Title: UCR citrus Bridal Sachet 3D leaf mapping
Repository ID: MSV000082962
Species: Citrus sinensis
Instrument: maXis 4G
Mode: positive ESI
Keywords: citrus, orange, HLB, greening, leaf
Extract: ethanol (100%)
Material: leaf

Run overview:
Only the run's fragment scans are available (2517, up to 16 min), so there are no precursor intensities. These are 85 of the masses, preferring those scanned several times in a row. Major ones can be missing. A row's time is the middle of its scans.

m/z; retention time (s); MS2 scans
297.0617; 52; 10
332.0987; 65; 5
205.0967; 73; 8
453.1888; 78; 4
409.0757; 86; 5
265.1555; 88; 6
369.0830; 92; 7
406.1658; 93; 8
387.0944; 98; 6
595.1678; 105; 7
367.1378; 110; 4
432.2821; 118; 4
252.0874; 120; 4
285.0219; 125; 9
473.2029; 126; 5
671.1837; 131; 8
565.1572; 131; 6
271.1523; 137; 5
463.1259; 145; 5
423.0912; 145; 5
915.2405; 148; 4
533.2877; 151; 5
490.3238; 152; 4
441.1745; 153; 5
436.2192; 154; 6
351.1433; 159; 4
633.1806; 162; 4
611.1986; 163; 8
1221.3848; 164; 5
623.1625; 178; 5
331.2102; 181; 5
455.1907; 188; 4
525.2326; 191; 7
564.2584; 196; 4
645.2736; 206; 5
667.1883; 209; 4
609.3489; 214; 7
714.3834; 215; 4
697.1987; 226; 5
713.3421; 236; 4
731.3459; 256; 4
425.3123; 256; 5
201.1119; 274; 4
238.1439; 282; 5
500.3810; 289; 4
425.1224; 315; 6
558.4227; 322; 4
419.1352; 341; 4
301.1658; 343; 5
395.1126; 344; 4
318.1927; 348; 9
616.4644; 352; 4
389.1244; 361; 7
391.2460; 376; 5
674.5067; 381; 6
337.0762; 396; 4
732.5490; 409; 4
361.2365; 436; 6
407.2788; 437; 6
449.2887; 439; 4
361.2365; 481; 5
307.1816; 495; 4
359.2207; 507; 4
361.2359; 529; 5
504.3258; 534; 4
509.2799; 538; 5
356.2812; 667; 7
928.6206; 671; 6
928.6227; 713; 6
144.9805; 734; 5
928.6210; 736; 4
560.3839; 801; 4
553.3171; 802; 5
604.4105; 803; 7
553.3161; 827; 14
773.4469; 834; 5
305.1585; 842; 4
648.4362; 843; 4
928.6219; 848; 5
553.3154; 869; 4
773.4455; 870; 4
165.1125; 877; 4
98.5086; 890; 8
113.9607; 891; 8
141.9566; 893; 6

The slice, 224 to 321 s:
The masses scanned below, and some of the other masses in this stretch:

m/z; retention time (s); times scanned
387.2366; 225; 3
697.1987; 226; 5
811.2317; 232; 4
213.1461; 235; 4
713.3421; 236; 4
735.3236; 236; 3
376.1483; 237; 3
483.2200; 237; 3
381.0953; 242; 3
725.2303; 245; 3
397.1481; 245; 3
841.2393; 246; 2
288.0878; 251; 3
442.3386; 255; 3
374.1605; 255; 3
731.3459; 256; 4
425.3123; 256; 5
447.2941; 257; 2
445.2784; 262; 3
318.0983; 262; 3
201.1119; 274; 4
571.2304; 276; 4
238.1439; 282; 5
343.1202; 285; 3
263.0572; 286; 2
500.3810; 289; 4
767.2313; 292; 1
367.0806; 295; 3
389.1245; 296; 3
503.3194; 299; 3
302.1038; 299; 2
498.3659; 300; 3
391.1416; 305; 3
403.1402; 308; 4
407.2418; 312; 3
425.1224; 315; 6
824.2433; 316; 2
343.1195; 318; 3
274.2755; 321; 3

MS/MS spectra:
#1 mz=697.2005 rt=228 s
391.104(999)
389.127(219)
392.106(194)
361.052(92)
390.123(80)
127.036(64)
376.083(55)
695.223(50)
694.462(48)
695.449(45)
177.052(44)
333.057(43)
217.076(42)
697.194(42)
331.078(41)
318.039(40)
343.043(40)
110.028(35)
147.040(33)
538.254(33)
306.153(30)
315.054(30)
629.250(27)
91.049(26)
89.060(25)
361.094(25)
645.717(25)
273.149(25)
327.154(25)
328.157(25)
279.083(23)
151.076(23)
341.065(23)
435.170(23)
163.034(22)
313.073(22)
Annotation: C31H37O18+; most likely C31H36O18 as [M+H]+. No structure assigned. Estimated probability 0.91.
Chance of each structure for C31H36O18 [M+H]+:
0.26 COc1cc(-c2oc3c(OC)c(O)c(OC)c(OC)c3c(=O)c2OC2OC(COC(=O)CC(C)(O)CC(=O)O)C(O)C(O)C2O)ccc1O
0.74 not listed
Peak formulas, by exact mass:
m/z 331.078 C17H15O7+
m/z 361.052 C17H13O9+
m/z 389.127 C13H25O13+
m/z 697.194 precursor

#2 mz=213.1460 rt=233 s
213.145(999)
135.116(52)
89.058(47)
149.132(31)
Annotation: C10H22NaO3+; most likely C10H22O3 as [M+Na]+. No structure assigned. Estimated probability 0.90. Likely class: Organooxygen compounds. Another ion of the same compound would help confirm this.
Peak formulas, by exact mass:
m/z 89.058 C4H9O2+ (C6H13NaO lost)
m/z 135.116 C10H15+
m/z 213.145 precursor

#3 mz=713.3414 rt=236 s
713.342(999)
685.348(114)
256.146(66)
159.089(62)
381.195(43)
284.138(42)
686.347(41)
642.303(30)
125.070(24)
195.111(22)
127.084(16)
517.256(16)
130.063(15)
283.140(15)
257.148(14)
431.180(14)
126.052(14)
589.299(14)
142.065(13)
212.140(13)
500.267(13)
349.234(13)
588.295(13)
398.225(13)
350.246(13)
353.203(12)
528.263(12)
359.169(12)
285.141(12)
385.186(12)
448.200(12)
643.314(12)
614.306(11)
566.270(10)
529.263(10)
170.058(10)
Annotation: C37H45N8O7+; most likely C37H44N8O7 as [M+H]+. No structure assigned. Estimated probability 0.96. Likely class: Carboxylic acids and derivatives.
Chance of each structure for C37H44N8O7 [M+H]+:
0.21 CC1NC(=O)CNC(=O)CNC(=O)C(Cc2ccccc2)NC(=O)C(Cc2c[nH]c3ccccc23)NC(=O)C2CCCN2C(=O)C2CCCN2C1=O (in silico)
0.79 not listed
Peak formulas, by exact mass:
m/z 125.070 C6H9N2O+
m/z 130.063 C9H8N+
m/z 142.065 C10H8N+
m/z 195.111 C10H15N2O2+
m/z 212.140 C10H18N3O2+
m/z 284.138 C16H18N3O2+
m/z 614.306 C33H40N7O5+ (C4H5NO2 lost)
m/z 642.303 C34H40N7O6+ (C3H5NO lost)
m/z 685.348 C36H45N8O6+ (CO lost)
m/z 713.342 precursor

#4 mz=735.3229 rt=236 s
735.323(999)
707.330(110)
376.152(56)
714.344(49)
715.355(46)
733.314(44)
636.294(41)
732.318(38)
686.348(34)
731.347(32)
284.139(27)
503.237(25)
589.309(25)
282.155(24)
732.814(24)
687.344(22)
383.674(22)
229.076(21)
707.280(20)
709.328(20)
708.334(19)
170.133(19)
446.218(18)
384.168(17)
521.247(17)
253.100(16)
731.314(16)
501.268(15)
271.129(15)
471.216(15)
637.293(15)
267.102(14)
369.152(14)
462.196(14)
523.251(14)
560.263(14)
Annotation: Elutes with scan 3, and the two masses fit one molecule, C37H44N8O7, as [M+H]+ there and [M+Na]+ here. Tentatively Citrusin II, CC1NC(=O)C2CCCN2C(=O)CNC(=O)CNC(=O)C(Cc2c[nH]c3ccccc23)NC(=O)C(Cc2ccccc2)NC(=O)C2CCCN2C1=O or a related isomer (C37H44N8O7, [M+Na]+). This scan alone may not settle the call. Estimated probability 0.51.
Peak formulas, by exact mass:
m/z 707.330 C36H44N8NaO6+ (CO lost)
m/z 735.323 precursor

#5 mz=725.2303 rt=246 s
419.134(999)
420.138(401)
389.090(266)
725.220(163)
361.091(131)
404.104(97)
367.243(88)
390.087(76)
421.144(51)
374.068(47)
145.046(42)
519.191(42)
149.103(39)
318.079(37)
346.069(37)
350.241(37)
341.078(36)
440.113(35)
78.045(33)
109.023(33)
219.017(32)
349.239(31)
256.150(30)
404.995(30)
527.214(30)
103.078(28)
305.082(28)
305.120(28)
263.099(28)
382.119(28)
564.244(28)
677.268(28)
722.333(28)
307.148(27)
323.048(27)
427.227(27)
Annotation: Tentatively Natsudaidain 3-(4-O-3-hydroxy-3-methylglutaroylglucoside), COc1ccc(-c2oc3c(OC)c(OC)c(OC)c(OC)c3c(=O)c2OC2OC(CO)C(OC(=O)CC(C)(O)CC(=O)O)C(O)C2O)cc1OC or a related isomer (C33H40O18, [M+H]+). Estimated probability 0.52. Likely class: Flavonoids.
Chance of each structure for C33H40O18 [M+H]+:
0.43 Natsudaidain 3-(4-O-3-hydroxy-3-methylglutaroylglucoside), COc1ccc(-c2oc3c(OC)c(OC)c(OC)c(OC)c3c(=O)c2OC2OC(CO)C(OC(=O)CC(C)(O)CC(=O)O)C(O)C2O)cc1OC
0.36 COc1ccc(-c2oc3c(OC)c(OC)c(OC)c(OC)c3c(=O)c2OC2OC(COC(=O)CC(C)(O)CC(=O)O)C(O)C(O)C2O)cc1OC
0.21 not listed
Peak formulas, by exact mass:
m/z 361.091 C18H17O8+
m/z 367.243 C28H31+
m/z 389.090 C12H21O14+
m/z 725.220 precursor

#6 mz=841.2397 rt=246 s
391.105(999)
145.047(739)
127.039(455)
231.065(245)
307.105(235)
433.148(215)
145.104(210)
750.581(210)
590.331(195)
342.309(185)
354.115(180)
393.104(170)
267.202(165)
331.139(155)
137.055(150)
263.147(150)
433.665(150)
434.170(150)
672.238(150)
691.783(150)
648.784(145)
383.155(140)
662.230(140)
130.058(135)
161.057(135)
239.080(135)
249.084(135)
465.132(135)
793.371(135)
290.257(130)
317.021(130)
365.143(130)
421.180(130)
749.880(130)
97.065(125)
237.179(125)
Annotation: Best ion formula, uncertain: C37H45O22+. This scan alone may not settle the call. Estimated probability 0.79.
Peak formulas, by exact mass:
m/z 97.065 C6H9O+
m/z 127.039 C6H7O3+
m/z 231.065 C13H11O4+
m/z 263.147 C12H23O6+
m/z 331.139 C15H23O8+
m/z 365.143 C15H25O10+
m/z 383.155 C15H27O11+
m/z 391.105 C12H23O14+
m/z 393.104 C15H21O12+
m/z 433.148 C22H25O9+

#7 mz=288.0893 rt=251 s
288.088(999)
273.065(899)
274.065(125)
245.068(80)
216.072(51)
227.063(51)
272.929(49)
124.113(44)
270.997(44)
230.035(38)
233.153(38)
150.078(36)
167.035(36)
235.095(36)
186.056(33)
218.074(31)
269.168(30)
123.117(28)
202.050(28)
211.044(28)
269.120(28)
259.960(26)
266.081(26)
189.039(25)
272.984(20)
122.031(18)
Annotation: C15H14NO5+; most likely C15H13NO5 as [M+H]+. No structure assigned. This scan alone may not settle the call. Estimated probability 0.93.
Peak formulas, by exact mass:
m/z 167.035 C8H7O4+ (C7H7NO lost)
m/z 288.088 precursor

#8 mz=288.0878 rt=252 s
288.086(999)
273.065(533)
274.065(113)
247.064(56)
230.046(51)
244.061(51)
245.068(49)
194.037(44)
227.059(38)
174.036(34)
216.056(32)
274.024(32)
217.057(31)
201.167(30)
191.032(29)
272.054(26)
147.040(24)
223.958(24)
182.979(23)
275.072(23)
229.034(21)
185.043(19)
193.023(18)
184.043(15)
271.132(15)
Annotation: Best ion formula, uncertain: C15H14NO5+. This scan alone may not settle the call.

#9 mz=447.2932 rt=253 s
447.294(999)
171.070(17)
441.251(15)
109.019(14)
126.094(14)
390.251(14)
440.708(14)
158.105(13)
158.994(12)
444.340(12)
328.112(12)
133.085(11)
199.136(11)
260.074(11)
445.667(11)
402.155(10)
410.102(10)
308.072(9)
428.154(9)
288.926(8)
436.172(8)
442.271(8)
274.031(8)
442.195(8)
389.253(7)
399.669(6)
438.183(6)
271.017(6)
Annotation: Best ion formula, uncertain: C21H44NaO8+. Another ion of the same compound would help confirm this.

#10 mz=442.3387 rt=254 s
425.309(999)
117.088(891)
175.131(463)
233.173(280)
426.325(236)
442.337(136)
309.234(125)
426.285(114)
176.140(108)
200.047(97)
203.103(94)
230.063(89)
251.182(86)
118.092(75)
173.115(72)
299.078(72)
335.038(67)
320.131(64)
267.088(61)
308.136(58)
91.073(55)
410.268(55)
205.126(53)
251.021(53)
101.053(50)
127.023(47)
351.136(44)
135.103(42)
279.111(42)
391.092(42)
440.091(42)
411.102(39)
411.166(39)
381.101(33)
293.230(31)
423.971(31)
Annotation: Best ion formula, uncertain: C21H48NO8+. Another ion of the same compound would help confirm this. Estimated probability 0.71.
Peak formulas, by exact mass:
m/z 173.115 C9H17O3+
m/z 175.131 C9H19O3+
m/z 233.173 C12H25O4+
m/z 425.309 C21H45O8+ (NH3 lost)
m/z 442.337 precursor

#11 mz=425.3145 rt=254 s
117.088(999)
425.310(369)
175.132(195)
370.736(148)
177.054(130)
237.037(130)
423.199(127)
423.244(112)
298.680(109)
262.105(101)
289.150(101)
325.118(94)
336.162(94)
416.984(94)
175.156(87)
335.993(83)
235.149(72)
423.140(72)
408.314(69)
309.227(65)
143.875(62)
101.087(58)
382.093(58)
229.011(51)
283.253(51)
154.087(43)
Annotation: Best ion formula, uncertain: C21H45O8+. This scan alone may not settle the call. Some main peaks are unassigned, so the spectrum may be mixed.

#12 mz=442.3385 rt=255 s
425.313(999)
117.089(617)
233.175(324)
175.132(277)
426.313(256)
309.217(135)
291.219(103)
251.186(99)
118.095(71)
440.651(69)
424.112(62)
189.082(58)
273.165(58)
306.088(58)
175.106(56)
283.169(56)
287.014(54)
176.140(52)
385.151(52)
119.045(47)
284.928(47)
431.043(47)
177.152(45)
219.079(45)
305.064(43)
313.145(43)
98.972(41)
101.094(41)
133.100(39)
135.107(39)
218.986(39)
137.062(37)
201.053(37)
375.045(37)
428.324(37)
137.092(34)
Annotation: Best ion formula, uncertain: C21H48NO8+. Another ion of the same compound would help confirm this. Estimated probability 0.72.
Peak formulas, by exact mass:
m/z 101.094 C6H13O+
m/z 117.089 C6H13O2+
m/z 175.132 C9H19O3+
m/z 233.175 C12H25O4+
m/z 251.186 C12H27O5+ (C9H21NO3 lost)
m/z 425.313 C21H45O8+ (NH3 lost)

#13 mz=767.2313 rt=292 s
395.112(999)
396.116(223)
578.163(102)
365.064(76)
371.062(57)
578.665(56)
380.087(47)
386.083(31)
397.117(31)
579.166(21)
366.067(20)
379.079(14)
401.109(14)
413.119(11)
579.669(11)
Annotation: Ion formula C40H40NaO14+; adduct and structure open. Estimated probability 1.00. Likely class: Flavonoids.
Peak formulas, by exact mass:
m/z 371.062 C15H15O11+

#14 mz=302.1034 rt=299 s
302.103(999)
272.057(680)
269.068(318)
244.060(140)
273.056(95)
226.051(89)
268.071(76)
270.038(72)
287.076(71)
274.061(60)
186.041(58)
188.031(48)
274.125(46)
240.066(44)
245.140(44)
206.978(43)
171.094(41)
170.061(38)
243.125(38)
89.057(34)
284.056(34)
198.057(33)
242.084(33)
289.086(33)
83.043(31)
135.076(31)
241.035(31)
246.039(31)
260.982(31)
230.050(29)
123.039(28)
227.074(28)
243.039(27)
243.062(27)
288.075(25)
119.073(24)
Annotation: C16H16NO5+; most likely C16H15NO5 as [M+H]+. No structure assigned. Estimated probability 0.89. Likely class: Quinolines and derivatives.
Chance of each structure for C16H15NO5 [M+H]+:
0.08 1,5-dihydroxy-2,3-dimethoxy-10-methyl-9-acridone, COc1cc2c(c(O)c1OC)c(=O)c1cccc(O)c1n2C
0.07 Citrusinine I, COc1cc(O)c2c(=O)c3cccc(O)c3n(C)c2c1OC
0.03 Citpressine I, COc1cc(O)c2c(=O)c3ccc(O)c(OC)c3n(C)c2c1
0.82 not listed
Peak formulas, by exact mass:
m/z 240.066 C14H10NO3+ (C2H6O2 lost)
m/z 244.060 C13H10NO4+ (C3H6O lost)
m/z 246.039 C12H8NO5+ (C4H8 lost)
m/z 272.057 C14H10NO5+ (C2H6 lost)
m/z 302.103 precursor

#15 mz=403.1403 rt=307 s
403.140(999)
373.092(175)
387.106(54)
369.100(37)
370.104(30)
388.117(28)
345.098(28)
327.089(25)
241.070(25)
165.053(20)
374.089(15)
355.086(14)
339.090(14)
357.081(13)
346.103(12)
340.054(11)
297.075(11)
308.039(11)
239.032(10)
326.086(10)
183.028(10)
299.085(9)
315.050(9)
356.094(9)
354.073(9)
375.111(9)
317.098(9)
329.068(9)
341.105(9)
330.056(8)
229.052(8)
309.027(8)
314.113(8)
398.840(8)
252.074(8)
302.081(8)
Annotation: C21H23O8+; most likely C21H22O8 as [M+H]+. No structure assigned. Estimated probability 0.93. Likely class: Flavonoids.
Chance of each structure for C21H22O8 [M+H]+:
0.22 Hexamethylquercetagetin, COc1ccc(-c2oc3cc(OC)c(OC)c(OC)c3c(=O)c2OC)cc1OC
0.78 not listed
Peak formulas, by exact mass:
m/z 165.053 C9H9O3+
m/z 183.028 C8H7O5+
m/z 241.070 C11H13O6+ (C10H10O2 lost)
m/z 297.075 C17H13O5+ (C4H10O3 lost)
m/z 315.050 C16H11O7+ (C5H12O lost)
m/z 317.098 C17H17O6+ (C4H6O2 lost)
m/z 345.098 C18H17O7+ (C3H6O lost)
m/z 373.092 C19H17O8+ (C2H6 lost)
m/z 387.106 C20H19O8+ (CH4 lost)
m/z 403.140 precursor

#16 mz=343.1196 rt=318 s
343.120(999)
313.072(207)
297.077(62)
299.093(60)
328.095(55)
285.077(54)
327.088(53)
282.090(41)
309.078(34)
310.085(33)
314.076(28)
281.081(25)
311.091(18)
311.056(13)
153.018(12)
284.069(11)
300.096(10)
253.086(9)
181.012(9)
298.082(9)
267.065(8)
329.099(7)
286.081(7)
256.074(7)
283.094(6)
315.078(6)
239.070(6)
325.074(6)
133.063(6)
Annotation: C19H18O6, seen as [M+H]+. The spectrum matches Scutellarein tetramethyl ether, COc1ccc(-c2cc(=O)c3c(OC)c(OC)c(OC)cc3o2)cc1 (MSI level 2).
Peak formulas, by exact mass:
m/z 153.018 C7H5O4+ (C12H14O2 lost)
m/z 181.012 C8H5O5+ (C11H14O lost)
m/z 239.070 C15H11O3+ (C4H8O3 lost)
m/z 253.086 C16H13O3+ (C3H6O3 lost)
m/z 267.065 C16H11O4+ (C3H8O2 lost)
m/z 281.081 C17H13O4+ (C2H6O2 lost)
m/z 285.077 C16H13O5+ (C3H6O lost)
m/z 297.077 C17H13O5+ (C2H6O lost)
m/z 299.093 C17H15O5+ (C2H4O lost)
m/z 311.091 C18H15O5+ (CH4O lost)
m/z 313.072 C17H13O6+ (C2H6 lost)
m/z 327.088 C18H15O6+ (CH4 lost)
m/z 343.120 precursor

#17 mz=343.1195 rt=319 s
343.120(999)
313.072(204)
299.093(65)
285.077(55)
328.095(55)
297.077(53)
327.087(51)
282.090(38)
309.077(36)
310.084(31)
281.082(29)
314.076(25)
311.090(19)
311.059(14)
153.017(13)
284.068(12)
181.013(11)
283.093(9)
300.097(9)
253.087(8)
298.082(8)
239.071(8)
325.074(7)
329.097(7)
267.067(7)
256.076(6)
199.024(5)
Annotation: Neutral formula C19H18O6 ([M+H]+); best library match Scutellarein tetramethyl ether, SMILES COc1ccc(-c2cc(=O)c3c(OC)c(OC)c(OC)cc3o2)cc1.
Peak formulas, by exact mass:
m/z 153.017 C7H5O4+ (C12H14O2 lost)
m/z 181.013 C8H5O5+ (C11H14O lost)
m/z 199.024 C8H7O6+ (C11H12 lost)
m/z 239.071 C15H11O3+ (C4H8O3 lost)
m/z 253.087 C16H13O3+ (C3H6O3 lost)
m/z 281.082 C17H13O4+ (C2H6O2 lost)
m/z 285.077 C16H13O5+ (C3H6O lost)
m/z 297.077 C17H13O5+ (C2H6O lost)
m/z 299.093 C17H15O5+ (C2H4O lost)
m/z 309.077 C18H13O5+
m/z 311.090 C18H15O5+ (CH4O lost)
m/z 313.072 C17H13O6+ (C2H6 lost)
m/z 327.087 C18H15O6+ (CH4 lost)
m/z 343.120 precursor

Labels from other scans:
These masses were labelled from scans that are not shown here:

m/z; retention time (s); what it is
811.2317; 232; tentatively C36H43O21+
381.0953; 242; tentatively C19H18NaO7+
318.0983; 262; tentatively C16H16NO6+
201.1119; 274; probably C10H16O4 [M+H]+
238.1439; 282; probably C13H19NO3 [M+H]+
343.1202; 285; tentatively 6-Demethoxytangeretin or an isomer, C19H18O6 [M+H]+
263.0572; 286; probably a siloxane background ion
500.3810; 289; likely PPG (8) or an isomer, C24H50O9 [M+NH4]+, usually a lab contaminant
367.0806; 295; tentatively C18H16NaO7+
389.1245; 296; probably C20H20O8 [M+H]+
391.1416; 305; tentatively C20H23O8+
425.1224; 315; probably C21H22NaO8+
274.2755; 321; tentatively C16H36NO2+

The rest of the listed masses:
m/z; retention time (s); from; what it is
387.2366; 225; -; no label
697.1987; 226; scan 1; probably C31H36O18 [M+H]+
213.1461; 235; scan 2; probably C10H22O3 [M+Na]+
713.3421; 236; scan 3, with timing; probably [M+H]+ of the molecule that gives 735.3236 (tentatively Citrusin II or an isomer)
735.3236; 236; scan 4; tentatively Citrusin II or an isomer, C37H44N8O7 [M+Na]+
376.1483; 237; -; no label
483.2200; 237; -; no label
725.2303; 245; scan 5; tentatively Natsudaidain 3-(4-O-3-hydroxy-3-methylglutaroylglucoside) or an isomer, C33H40O18 [M+H]+
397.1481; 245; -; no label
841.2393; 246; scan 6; tentatively C37H45O22+
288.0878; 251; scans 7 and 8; probably C15H13NO5 [M+H]+
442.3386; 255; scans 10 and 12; tentatively C21H48NO8+
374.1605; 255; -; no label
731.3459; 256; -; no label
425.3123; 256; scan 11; tentatively C21H45O8+ (the spectrum may be mixed)
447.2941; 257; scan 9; tentatively C21H44NaO8+
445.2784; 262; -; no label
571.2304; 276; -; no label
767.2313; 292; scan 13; C40H40NaO14+
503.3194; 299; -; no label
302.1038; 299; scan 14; probably C16H15NO5 [M+H]+
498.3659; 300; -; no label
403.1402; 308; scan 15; probably C21H22O8 [M+H]+
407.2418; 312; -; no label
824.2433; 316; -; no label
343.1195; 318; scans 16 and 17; putatively Scutellarein tetramethyl ether, C19H18O6 [M+H]+

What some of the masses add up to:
- At 236 s, 2 masses probably come from one molecule, tentatively Citrusin II or an isomer (C37H44N8O7): 735.3236 [M+Na]+ and 713.3421 [M+H]+.